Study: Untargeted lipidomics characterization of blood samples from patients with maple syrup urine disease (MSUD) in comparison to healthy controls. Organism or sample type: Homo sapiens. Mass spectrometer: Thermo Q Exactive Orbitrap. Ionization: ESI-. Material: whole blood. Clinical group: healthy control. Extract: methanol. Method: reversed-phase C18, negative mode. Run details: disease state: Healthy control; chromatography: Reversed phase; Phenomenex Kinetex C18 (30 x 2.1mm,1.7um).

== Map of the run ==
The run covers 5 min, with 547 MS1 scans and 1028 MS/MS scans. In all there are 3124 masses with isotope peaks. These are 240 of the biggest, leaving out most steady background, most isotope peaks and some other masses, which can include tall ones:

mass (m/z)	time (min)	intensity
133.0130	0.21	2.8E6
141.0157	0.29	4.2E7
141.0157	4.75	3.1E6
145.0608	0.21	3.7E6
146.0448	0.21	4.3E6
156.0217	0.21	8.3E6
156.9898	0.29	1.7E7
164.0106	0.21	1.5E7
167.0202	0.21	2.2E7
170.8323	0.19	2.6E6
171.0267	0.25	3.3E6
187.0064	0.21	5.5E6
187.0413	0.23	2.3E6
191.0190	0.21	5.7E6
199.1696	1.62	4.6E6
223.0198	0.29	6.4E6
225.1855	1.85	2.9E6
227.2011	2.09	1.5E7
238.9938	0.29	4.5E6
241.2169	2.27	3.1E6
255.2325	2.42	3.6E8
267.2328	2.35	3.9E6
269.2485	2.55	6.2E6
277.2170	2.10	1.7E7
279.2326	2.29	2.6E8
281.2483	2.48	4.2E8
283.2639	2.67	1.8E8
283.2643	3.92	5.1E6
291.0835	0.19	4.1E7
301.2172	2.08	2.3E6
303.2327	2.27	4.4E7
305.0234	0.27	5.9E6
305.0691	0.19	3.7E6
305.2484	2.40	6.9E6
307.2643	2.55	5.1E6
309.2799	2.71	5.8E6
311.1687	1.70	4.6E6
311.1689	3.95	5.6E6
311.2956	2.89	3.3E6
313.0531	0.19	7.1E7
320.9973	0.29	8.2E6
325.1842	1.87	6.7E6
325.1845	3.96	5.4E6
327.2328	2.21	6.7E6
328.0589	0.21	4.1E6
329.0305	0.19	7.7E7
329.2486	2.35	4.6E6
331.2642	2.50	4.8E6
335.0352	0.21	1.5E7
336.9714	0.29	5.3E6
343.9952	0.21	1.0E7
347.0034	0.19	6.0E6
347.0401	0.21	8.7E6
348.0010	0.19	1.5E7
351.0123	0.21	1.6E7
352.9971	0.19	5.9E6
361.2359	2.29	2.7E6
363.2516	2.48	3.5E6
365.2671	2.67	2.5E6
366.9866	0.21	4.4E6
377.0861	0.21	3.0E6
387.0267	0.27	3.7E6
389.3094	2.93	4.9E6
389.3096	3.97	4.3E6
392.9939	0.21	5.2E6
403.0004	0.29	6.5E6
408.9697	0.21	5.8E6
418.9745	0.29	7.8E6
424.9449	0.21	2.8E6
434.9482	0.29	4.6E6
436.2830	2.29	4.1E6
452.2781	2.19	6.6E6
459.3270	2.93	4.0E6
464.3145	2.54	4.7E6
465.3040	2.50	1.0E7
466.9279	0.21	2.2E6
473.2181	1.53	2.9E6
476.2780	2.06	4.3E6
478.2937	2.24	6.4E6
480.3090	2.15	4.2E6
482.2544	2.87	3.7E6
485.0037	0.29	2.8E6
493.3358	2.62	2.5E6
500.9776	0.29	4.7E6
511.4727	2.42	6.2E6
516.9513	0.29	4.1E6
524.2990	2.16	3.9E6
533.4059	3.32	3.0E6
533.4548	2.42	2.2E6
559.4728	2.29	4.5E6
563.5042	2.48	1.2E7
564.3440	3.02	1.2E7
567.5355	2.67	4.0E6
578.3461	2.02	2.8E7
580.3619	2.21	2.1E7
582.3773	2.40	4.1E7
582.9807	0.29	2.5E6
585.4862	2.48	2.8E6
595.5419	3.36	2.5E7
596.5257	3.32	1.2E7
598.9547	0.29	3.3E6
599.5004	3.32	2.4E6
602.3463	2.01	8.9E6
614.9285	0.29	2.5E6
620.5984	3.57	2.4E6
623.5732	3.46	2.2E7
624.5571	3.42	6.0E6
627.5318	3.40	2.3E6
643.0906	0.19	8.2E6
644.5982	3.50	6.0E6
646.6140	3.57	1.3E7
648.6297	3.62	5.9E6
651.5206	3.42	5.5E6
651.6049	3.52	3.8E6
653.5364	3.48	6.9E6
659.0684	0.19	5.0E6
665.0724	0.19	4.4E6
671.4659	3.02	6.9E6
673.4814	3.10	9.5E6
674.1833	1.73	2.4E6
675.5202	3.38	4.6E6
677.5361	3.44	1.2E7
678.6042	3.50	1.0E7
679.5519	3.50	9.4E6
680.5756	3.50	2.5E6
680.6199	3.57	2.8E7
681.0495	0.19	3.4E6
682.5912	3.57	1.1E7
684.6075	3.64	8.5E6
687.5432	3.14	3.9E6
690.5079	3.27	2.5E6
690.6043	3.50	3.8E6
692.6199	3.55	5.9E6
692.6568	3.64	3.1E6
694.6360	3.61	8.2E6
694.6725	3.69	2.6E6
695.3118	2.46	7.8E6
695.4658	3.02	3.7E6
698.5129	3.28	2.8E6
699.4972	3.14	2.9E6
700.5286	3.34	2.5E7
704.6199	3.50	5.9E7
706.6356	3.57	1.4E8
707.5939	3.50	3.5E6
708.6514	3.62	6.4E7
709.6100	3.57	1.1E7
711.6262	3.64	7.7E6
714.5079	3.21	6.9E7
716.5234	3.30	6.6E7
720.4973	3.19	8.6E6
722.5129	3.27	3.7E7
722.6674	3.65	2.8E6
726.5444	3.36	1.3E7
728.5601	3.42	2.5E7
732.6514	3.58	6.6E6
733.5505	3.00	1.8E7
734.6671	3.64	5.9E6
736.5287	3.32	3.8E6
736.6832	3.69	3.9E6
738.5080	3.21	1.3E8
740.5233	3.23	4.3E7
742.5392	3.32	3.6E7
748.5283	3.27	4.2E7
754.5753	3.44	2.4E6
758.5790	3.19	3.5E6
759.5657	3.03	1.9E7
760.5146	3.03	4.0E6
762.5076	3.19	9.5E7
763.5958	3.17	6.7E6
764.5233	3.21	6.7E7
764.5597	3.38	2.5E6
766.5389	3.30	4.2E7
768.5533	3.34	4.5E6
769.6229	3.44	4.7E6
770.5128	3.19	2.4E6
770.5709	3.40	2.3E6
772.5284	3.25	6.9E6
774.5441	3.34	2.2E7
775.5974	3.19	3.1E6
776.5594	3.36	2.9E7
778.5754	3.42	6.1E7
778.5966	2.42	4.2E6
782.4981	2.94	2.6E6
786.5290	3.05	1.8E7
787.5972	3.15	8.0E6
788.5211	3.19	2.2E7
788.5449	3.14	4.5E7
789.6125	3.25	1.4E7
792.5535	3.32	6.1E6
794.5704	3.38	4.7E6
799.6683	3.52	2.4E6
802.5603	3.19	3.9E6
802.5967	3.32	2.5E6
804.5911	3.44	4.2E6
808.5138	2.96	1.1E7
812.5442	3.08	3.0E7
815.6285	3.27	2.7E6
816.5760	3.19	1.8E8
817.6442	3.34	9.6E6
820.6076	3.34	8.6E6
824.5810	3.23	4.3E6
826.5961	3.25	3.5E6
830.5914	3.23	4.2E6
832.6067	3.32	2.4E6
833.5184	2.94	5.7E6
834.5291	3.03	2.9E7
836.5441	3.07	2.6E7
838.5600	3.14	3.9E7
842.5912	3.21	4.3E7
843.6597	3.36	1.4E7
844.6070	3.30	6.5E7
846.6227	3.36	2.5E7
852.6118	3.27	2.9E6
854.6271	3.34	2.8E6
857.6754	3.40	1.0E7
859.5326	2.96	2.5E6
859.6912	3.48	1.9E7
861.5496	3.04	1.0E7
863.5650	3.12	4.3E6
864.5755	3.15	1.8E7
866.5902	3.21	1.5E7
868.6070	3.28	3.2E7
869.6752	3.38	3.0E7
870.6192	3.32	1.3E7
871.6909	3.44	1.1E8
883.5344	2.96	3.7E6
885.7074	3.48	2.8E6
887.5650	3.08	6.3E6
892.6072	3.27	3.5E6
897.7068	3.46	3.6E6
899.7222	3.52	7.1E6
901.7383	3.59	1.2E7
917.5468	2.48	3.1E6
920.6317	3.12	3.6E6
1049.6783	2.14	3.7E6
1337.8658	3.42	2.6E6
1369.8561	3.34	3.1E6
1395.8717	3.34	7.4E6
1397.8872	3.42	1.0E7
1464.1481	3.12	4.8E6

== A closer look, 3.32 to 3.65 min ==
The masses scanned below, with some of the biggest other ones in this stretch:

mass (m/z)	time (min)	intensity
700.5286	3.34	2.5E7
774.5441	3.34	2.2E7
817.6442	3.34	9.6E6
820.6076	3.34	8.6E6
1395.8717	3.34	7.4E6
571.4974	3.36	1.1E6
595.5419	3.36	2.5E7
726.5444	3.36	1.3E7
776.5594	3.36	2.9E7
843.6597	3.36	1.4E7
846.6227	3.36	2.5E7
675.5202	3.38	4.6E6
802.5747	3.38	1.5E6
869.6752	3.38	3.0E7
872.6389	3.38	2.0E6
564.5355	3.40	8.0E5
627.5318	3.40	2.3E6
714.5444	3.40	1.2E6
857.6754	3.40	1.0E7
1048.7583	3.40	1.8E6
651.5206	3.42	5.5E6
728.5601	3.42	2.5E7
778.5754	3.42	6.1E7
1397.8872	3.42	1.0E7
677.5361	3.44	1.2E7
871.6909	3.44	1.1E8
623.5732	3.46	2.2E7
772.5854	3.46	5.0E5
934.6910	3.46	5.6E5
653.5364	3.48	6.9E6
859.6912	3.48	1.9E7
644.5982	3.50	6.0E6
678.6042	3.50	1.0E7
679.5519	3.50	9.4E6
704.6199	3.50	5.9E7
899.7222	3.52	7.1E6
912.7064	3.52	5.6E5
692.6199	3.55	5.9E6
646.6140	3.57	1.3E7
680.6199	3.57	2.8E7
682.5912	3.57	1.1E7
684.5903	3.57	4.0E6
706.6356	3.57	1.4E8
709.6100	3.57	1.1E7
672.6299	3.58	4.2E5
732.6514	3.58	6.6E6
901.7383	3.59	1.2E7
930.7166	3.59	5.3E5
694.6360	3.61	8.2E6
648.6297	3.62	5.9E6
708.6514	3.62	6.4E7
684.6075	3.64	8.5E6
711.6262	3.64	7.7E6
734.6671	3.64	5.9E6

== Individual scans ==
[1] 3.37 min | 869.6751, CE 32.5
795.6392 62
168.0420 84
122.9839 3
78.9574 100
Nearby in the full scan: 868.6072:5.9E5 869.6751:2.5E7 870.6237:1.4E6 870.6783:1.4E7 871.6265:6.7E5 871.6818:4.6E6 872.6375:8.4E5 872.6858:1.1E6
Composition C49H94N2O8P-; not identified further. Class: Sphingolipids.
Peak assignments: 795.6392 C46H88N2O6P- (loss of C3H6O2); 168.0420 C4H11NO4P-

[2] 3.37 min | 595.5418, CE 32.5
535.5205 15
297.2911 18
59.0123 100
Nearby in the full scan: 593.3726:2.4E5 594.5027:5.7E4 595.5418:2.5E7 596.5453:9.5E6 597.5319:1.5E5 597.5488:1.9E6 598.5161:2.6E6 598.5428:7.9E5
Ion C36H71N2O4-, likely [M+CH3COO]- of C34H68N2O2; structure open. Much of the strong signal is not assigned to this ion.

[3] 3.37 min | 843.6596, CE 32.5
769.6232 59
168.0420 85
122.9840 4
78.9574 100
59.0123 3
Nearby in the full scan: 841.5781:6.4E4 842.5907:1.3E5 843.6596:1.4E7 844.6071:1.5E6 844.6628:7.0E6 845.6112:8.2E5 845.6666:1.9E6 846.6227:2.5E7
Ion formula probably C47H92N2O8P-.
Peak assignments: 769.6232 C44H86N2O6P- (loss of C3H6O2); 168.0420 C4H11NO4P-

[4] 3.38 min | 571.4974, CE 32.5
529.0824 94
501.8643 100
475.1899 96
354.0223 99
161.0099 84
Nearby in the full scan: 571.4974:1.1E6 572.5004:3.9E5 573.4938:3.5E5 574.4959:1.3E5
Elutes with scan 2, and together they fit one molecule, C34H68N2O2, as [M+CH3COO]- there and [M+Cl]- here. That would make the ion C34H68ClN2O2-.

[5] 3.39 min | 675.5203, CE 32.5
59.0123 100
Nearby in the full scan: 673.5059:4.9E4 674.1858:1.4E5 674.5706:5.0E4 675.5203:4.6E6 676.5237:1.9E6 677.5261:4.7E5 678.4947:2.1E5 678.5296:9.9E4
Ion formula probably C41H71O7-. A better scan would help confirm this. Much of the strong signal is not assigned to this ion.

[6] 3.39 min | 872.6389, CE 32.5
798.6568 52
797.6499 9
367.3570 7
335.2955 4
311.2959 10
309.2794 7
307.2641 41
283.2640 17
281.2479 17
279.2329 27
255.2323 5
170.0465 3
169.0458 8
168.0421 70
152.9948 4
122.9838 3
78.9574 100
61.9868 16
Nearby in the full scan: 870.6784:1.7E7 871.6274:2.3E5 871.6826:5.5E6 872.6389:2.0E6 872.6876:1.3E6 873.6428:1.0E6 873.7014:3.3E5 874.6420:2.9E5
Ion formula probably C48H91NO10P-. The call may need more than this one scan.
Peak assignments: 367.3570 C24H47O2-; 335.2955 C22H39O2-; 311.2959 C20H39O2-; 309.2794 C20H37O2-; 307.2641 C20H35O2-; 283.2640 C18H35O2-; 281.2479 C18H33O2-; 279.2329 C18H31O2-; 255.2323 C16H31O2-; 168.0421 C4H11NO4P-

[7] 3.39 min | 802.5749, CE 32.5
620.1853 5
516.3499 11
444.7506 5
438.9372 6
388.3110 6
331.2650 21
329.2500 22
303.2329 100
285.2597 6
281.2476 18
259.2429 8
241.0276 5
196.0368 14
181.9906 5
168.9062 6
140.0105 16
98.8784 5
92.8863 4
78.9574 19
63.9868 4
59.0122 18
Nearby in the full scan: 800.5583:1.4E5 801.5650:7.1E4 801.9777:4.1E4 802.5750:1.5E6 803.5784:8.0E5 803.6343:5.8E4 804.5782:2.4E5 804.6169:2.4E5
Ion formula probably C47H81NO7P-.
Peak assignments: 303.2329 C20H31O2-; 281.2476 C18H33O2-; 259.2429 C19H31-; 241.0276 C10H10O5P-; 196.0368 C5H11NO5P-; 140.0105 C6H4O4-•

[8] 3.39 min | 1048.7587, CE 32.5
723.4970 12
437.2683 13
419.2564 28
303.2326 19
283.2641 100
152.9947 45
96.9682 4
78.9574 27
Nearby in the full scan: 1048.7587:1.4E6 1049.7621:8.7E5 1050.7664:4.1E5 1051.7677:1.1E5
Ion formula probably C58H108NNaO11P-. This ion alone may not settle the call.
Peak assignments: 723.4970 C41H72O8P-; 437.2683 C28H37O4-; 303.2326 C20H31O2-; 283.2641 C18H35O2-

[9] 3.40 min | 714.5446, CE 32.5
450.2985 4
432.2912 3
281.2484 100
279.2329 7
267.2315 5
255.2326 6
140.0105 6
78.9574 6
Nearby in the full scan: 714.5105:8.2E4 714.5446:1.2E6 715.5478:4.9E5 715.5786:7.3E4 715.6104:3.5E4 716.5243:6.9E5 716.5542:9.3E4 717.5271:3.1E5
Ion C40H77NO7P-, likely [M-H]- of C40H78NO7P; structure open.
Peak assignments: 281.2484 C18H33O2-; 279.2329 C18H31O2-; 255.2326 C16H31O2-

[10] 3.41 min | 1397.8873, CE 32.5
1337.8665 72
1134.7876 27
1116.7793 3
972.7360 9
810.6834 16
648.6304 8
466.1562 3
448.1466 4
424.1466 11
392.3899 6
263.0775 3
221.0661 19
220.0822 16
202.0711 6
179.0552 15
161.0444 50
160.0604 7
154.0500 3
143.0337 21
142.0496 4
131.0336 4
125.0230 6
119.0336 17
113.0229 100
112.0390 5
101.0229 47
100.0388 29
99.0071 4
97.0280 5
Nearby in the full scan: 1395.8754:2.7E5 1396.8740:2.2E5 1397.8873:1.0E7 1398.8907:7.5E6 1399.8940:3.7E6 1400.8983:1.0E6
Ion C70H129N2O25-, likely [M+CH3COO]- of C68H126N2O23; structure open.

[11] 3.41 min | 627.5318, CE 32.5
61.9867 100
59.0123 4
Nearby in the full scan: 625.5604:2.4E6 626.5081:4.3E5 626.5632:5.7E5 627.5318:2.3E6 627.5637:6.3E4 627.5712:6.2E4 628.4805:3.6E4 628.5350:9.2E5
Ion formula probably C36H71N2O6-. This ion alone may not settle the call. Much of the strong signal is not assigned to this ion.

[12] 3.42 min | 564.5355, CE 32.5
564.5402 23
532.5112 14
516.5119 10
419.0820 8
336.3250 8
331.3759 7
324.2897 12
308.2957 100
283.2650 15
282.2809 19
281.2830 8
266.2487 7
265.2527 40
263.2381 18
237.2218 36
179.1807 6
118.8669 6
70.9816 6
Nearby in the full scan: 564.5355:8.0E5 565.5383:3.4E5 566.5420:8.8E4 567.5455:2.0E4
C36H71NO3, seen as [M-H]-: Cer 36:1;O2. Only the total of carbons and double bonds is known.
Peak assignments: 564.5402 C36H70NO3- (precursor); 324.2897 C20H38NO2-; 308.2957 C20H38NO-; 266.2487 C17H32NO-; 265.2527 C18H33O-; 263.2381 C18H31O-; 237.2218 C16H29O-

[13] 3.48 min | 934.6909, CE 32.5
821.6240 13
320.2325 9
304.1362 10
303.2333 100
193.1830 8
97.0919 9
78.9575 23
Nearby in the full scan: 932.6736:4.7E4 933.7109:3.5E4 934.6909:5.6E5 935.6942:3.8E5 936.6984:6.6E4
Ion formula probably C54H97NO9P-.
Peak assignments: 303.2333 C20H31O2-

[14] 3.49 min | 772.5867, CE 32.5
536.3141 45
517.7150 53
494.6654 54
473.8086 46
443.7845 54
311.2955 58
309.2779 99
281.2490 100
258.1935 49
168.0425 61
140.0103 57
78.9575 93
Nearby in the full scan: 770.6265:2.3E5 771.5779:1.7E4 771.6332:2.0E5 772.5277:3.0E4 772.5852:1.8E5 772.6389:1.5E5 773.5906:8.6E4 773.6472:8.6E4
Ion formula probably C43H83NO8P-. Much of the strong signal is not assigned to this ion. The spectrum may be mixed.

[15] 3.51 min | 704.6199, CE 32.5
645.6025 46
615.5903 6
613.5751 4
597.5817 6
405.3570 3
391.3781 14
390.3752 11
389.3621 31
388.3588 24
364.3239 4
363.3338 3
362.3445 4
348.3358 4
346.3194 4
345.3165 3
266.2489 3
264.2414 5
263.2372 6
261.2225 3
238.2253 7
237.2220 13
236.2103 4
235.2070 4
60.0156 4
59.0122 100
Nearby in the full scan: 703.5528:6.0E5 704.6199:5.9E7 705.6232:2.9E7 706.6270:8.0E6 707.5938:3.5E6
Ion formula probably C44H82NO5-.

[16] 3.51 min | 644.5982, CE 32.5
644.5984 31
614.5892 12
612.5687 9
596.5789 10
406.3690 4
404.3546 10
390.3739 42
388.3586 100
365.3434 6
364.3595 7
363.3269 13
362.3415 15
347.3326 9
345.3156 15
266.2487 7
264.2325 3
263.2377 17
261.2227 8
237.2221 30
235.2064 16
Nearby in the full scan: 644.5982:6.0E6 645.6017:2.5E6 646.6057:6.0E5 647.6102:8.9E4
Comes out with scan 15, and the two masses fit one molecule, C42H79NO3, as [M+CH3COO]- there and [M-H]- here. Tentatively the lipid Cer 42:3;O2 (C42H79NO3, [M-H]-).
Peak assignments: 644.5984 C42H78NO3- (precursor); 390.3739 C26H48NO-; 388.3586 C26H46NO-; 363.3269 C24H43O2-; 362.3415 C24H44NO-; 345.3156 C24H41O-; 266.2487 C17H32NO-; 263.2377 C18H31O-; 261.2227 C18H29O-; 237.2221 C16H29O-; 235.2064 C16H27O-

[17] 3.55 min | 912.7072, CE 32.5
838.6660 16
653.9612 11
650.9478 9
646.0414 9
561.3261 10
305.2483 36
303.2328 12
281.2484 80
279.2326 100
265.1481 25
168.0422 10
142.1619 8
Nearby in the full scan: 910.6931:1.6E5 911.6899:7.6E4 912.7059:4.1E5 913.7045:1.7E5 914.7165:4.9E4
Ion formula probably C52H99NO9P-.
Peak assignments: 838.6660 C49H93NO7P- (loss of C3H6O2); 305.2483 C20H33O2-; 303.2328 C20H31O2-; 281.2484 C18H33O2-; 279.2326 C18H31O2-; 168.0422 C4H11NO4P-

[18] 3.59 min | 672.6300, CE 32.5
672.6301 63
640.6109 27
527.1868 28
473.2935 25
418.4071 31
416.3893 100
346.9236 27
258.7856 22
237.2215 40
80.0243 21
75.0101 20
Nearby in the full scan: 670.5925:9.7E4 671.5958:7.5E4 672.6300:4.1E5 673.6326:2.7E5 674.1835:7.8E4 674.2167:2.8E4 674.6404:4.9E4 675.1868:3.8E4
Probably Cer 44:3;O2, C44H83NO3, as [M-H]-.

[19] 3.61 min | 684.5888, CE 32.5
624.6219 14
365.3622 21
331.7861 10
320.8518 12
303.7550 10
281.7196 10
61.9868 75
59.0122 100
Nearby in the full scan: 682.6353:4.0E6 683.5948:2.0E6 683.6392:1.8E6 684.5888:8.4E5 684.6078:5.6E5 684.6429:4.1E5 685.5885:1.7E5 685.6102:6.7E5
Reads as inorganic or metal-containing ion. The spectrum may be mixed.

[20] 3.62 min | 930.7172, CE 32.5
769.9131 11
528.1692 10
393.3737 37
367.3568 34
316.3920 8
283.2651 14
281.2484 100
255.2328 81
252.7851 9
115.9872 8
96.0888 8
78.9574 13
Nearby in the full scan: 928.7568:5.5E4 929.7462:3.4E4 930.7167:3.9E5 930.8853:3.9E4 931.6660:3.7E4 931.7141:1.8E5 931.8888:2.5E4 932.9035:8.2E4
Ion C52H101NO10P-, likely [M+CH3COO]- of C50H98NO8P; structure open. Class: Glycerophospholipids.
Peak assignments: 393.3737 C26H49O2-; 367.3568 C24H47O2-; 281.2484 C18H33O2-; 255.2328 C16H31O2-

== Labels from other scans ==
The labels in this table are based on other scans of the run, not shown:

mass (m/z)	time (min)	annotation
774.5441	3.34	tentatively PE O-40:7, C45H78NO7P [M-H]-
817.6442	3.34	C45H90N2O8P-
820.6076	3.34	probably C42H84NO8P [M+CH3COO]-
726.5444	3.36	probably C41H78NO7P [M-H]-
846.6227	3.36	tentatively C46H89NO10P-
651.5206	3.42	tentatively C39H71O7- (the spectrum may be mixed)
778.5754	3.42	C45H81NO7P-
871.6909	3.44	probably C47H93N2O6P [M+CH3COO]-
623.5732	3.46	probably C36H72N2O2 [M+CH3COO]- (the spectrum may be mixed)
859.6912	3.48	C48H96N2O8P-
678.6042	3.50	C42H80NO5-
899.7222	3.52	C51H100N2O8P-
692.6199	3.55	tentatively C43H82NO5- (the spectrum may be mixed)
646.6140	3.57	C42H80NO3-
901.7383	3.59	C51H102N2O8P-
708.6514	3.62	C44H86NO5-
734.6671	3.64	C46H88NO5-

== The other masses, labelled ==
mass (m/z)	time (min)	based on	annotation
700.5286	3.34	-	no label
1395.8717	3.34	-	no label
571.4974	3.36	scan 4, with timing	probably [M+Cl]- of the molecule that gives 595.5419 (C34H68N2O2)
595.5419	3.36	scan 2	probably C34H68N2O2 [M+CH3COO]- (the spectrum may be mixed)
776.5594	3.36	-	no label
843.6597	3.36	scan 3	tentatively C47H92N2O8P-
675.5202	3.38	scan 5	tentatively C41H71O7- (the spectrum may be mixed)
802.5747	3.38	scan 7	tentatively C47H81NO7P-
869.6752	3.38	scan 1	C49H94N2O8P-
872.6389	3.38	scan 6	tentatively C48H91NO10P-
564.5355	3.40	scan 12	putatively Cer 36:1;O2, C36H71NO3 [M-H]-
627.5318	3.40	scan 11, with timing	probably [M+NO3]- of the molecule that gives 564.5355 (putatively Cer 36:1;O2)
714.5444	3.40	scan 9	probably C40H78NO7P [M-H]-
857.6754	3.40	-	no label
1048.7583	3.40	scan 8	tentatively C58H108NNaO11P-
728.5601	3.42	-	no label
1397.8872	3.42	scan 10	probably C68H126N2O23 [M+CH3COO]-
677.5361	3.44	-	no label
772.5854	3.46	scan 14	tentatively C43H83NO8P- (the spectrum may be mixed)
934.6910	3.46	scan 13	tentatively C54H97NO9P-
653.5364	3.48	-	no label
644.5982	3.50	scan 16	tentatively Cer 42:3;O2, C42H79NO3 [M-H]-
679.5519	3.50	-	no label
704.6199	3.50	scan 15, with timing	probably [M+CH3COO]- of the molecule that gives 644.5982 (tentatively Cer 42:3;O2)
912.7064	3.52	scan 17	tentatively C52H99NO9P-
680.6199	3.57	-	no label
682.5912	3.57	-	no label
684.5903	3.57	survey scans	probably an isotope peak of 682.5912
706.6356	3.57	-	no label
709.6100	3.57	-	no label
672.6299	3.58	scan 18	likely Cer 44:3;O2, C44H83NO3 [M-H]-
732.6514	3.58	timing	probably [M+CH3COO]- of the molecule that gives 672.6299 (likely Cer 44:3;O2)
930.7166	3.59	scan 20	probably C50H98NO8P [M+CH3COO]-
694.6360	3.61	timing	probably [M+HCOO]- of the molecule that gives 708.6514 (C42H83NO3)
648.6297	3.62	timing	probably [M-H]- of the molecule that gives 708.6514 (C42H83NO3)
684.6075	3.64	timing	probably [M+Cl]- of the molecule that gives 708.6514 (C42H83NO3)
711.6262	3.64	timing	probably [M+NO3]- of the molecule that gives 708.6514 (C42H83NO3)

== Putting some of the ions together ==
- At 3.36 min, 2 masses probably come from one molecule, C34H68N2O2: 595.5419 [M+CH3COO]- and 571.4974 [M+Cl]-.
- At 3.40 min, 2 masses probably come from one molecule, putatively Cer 36:1;O2 (C36H71NO3): 564.5355 [M-H]- and 627.5318 [M+NO3]-.
- At 3.50 min, 2 masses probably come from one molecule, tentatively Cer 42:3;O2 (C42H79NO3): 644.5982 [M-H]- and 704.6199 [M+CH3COO]-.
- At 3.58 min, 2 masses probably come from one molecule, likely Cer 44:3;O2 (C44H83NO3): 672.6299 [M-H]- and 732.6514 [M+CH3COO]-.
- At 3.62 min, 5 masses probably come from one molecule, C42H83NO3: 708.6514 [M+CH3COO]-, 648.6297 [M-H]-, 694.6360 [M+HCOO]-, 684.6075 [M+Cl]- and 711.6262 [M+NO3]-.